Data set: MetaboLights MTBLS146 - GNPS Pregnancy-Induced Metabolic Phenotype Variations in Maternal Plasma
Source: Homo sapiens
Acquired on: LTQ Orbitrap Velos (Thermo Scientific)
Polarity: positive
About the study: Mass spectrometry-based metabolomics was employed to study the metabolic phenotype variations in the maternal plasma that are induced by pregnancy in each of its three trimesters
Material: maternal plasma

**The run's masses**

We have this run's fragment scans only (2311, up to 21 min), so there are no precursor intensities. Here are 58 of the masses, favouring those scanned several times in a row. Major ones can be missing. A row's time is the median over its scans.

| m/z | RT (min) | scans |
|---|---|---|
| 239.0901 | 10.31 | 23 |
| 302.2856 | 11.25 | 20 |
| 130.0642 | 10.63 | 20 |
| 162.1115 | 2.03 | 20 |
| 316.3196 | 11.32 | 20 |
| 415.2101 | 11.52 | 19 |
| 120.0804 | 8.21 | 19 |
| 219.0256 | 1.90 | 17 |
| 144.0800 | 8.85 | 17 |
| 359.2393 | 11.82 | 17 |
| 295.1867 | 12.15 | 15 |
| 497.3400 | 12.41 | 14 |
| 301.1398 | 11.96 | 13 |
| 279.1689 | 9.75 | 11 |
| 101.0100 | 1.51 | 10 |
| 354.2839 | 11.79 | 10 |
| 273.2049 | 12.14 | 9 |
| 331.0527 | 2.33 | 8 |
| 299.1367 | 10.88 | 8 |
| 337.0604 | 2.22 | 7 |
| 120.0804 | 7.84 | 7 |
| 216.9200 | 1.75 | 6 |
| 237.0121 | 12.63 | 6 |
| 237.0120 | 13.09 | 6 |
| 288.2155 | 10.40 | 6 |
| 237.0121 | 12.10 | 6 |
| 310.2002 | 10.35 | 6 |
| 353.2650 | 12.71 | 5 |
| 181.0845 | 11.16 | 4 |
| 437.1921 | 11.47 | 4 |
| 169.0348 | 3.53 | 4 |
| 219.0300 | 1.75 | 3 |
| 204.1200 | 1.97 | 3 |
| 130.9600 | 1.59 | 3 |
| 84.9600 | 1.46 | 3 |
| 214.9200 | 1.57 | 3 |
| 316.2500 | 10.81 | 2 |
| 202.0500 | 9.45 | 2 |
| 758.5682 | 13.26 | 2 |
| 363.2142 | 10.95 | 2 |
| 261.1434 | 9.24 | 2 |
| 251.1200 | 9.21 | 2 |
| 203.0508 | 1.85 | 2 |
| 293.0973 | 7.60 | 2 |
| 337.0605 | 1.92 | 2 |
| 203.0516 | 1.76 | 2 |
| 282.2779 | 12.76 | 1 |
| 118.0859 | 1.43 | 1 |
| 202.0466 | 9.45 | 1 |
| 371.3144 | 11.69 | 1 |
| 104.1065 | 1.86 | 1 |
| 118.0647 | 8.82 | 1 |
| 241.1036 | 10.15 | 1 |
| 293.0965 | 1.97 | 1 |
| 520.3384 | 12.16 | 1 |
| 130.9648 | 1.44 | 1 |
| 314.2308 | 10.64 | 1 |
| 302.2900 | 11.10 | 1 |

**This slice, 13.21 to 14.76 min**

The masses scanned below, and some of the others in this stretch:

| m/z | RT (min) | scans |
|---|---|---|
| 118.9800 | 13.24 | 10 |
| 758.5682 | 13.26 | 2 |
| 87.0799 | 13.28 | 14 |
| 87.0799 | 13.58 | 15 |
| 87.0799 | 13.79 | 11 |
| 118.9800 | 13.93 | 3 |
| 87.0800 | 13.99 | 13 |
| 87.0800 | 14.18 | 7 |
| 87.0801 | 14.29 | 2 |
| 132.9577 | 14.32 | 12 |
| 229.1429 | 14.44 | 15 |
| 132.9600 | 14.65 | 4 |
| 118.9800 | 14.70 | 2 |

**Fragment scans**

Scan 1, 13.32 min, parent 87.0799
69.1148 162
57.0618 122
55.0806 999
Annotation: Ion formula C5H11O+; adduct and structure open. This scan alone may not settle the call. Much of the strong signal is not assigned to this ion.

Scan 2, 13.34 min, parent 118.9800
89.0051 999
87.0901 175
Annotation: Likely inorganic or metal-containing ion. This scan alone may not settle the call.

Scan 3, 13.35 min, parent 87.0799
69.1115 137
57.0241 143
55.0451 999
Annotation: Ion formula C5H11O+; adduct and structure open. This scan alone may not settle the call. Much of the strong signal is not assigned to this ion.

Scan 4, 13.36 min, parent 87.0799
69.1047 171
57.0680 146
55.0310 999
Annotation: Ion formula C5H11O+; adduct and structure open. This scan alone may not settle the call. Much of the strong signal is not assigned to this ion.

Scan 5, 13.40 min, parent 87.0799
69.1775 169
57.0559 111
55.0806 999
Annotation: Best ion formula, uncertain: C5H11O+. This scan alone may not settle the call. Much of the strong signal is not assigned to this ion.

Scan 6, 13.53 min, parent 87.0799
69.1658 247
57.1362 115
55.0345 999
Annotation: Ion formula C5H11O+; adduct and structure open. This scan alone may not settle the call. Much of the strong signal is not assigned to this ion.

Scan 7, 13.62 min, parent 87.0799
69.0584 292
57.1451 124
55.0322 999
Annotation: Best ion formula, uncertain: C5H11O+. This scan alone may not settle the call. Much of the strong signal is not assigned to this ion.

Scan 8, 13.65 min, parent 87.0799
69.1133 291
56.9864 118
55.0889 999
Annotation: Best ion formula, uncertain: C5H11O+. Much of the strong signal is not assigned to this ion.

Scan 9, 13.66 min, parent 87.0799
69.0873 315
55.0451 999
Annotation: Best ion formula, uncertain: C5H11O+. This scan alone may not settle the call. Much of the strong signal is not assigned to this ion.

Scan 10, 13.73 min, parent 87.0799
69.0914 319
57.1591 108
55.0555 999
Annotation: C5H11O+; most likely C5H10O as [M+H]+. No structure assigned. This scan alone may not settle the call.
Candidates for C5H10O [M+H]+, with the chance of each: 0.30 2-Pentanone, CCCC(C)=O | 0.03 2-methylbutanal, CCC(C)C=O | 0.67 something else
Peak assignments: 55.0555 C4H7+

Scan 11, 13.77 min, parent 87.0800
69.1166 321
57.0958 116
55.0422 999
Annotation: Best ion formula, uncertain: C5H11O+. This scan alone may not settle the call. Much of the strong signal is not assigned to this ion.

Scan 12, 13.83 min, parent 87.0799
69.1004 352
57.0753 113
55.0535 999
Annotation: C5H11O+; most likely C5H10O as [M+H]+. No structure assigned.
Candidates for C5H10O [M+H]+, with the chance of each: 0.13 Isovaleraldehyde, CC(C)CC=O | 0.09 Pentanal, CCCCC=O | 0.07 2-methylbutanal, CCC(C)C=O | 0.71 something else
Peak assignments: 55.0535 C4H7+

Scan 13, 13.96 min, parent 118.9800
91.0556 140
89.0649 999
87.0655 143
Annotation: Likely inorganic or metal-containing ion. This scan alone may not settle the call.

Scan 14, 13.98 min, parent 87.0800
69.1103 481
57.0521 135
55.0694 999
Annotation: Best ion formula, uncertain: C5H11O+. This scan alone may not settle the call. Much of the strong signal is not assigned to this ion.

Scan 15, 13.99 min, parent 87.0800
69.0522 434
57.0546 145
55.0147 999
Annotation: Best ion formula, uncertain: C5H11O+. This scan alone may not settle the call. Much of the strong signal is not assigned to this ion.

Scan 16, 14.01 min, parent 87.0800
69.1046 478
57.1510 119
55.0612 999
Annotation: Ion formula C5H11O+; adduct and structure open. This scan alone may not settle the call. Much of the strong signal is not assigned to this ion.

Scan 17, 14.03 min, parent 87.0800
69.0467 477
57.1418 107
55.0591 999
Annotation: Best ion formula, uncertain: C5H11O+. This scan alone may not settle the call. Much of the strong signal is not assigned to this ion.

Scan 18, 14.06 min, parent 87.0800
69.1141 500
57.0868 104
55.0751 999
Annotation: Ion formula C5H11O+; adduct and structure open. This scan alone may not settle the call. Much of the strong signal is not assigned to this ion.

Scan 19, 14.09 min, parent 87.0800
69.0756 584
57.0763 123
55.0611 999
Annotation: Ion formula C5H11O+; adduct and structure open. This scan alone may not settle the call. Much of the strong signal is not assigned to this ion.

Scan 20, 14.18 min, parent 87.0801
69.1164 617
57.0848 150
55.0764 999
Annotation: Best ion formula, uncertain: C5H11O+. Much of the strong signal is not assigned to this ion.

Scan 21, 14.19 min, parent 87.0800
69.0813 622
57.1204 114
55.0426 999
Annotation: Ion formula C5H11O+; adduct and structure open. This scan alone may not settle the call. Much of the strong signal is not assigned to this ion.

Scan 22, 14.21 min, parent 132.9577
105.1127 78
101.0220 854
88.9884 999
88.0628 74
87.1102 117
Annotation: Likely inorganic or metal-containing ion. This scan alone may not settle the call.

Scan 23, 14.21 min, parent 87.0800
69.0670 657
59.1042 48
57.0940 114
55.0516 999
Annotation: Ion formula C5H11O+; adduct and structure open. This scan alone may not settle the call. Much of the strong signal is not assigned to this ion.

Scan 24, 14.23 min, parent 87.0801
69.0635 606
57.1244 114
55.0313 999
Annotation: Ion formula C5H11O+; adduct and structure open. This scan alone may not settle the call. Much of the strong signal is not assigned to this ion.

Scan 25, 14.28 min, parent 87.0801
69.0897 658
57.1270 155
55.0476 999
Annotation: Best ion formula, uncertain: C5H11O+. Much of the strong signal is not assigned to this ion.

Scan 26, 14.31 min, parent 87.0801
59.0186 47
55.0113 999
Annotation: Best ion formula, uncertain: C5H11O+. Much of the strong signal is not assigned to this ion.

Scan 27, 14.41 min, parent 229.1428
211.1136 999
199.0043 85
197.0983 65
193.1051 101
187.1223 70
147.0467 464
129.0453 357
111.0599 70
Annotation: Best ion formula, uncertain: C12H21O4+. This scan alone may not settle the call. Much of the strong signal is not assigned to this ion.

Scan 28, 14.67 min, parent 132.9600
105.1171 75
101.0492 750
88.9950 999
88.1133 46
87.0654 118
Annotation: Likely inorganic or metal-containing ion. This scan alone may not settle the call.

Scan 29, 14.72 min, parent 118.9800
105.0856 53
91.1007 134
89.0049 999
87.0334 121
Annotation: Likely inorganic or metal-containing ion. This scan alone may not settle the call.

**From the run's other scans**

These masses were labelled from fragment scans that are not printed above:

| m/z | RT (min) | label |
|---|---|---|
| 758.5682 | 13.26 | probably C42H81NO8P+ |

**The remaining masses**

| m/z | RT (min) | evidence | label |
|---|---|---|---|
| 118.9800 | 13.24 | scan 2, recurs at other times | probably an inorganic or metal-containing ion (perhaps background, or a peak's tail) |
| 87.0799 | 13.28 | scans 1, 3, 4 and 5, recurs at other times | probably C5H11O+ (the spectrum may be mixed) (perhaps background, or a peak's tail) |
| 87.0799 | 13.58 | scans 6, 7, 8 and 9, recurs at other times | probably C5H11O+ (the spectrum may be mixed) (perhaps background, or a peak's tail) |
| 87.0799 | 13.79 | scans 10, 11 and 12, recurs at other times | probably C5H10O [M+H]+ (perhaps background, or a peak's tail) |
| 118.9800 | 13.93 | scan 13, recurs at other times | probably an inorganic or metal-containing ion (perhaps background, or a peak's tail) |
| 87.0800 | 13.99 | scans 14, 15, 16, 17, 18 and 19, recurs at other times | tentatively C5H11O+ (the spectrum may be mixed) (perhaps background, or a peak's tail) |
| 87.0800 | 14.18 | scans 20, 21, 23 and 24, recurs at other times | tentatively C5H11O+ (the spectrum may be mixed) (perhaps background, or a peak's tail) |
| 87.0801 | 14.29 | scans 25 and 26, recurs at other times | tentatively C5H11O+ (the spectrum may be mixed) (perhaps background, or a peak's tail) |
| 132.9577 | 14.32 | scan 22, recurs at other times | probably an inorganic or metal-containing ion (perhaps background, or a peak's tail) |
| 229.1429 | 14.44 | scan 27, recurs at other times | tentatively C12H21O4+ (the spectrum may be mixed) (perhaps background, or a peak's tail) |
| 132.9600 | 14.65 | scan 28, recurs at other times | probably an inorganic or metal-containing ion (perhaps background, or a peak's tail) |
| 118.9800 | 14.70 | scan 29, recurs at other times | probably an inorganic or metal-containing ion (perhaps background, or a peak's tail) |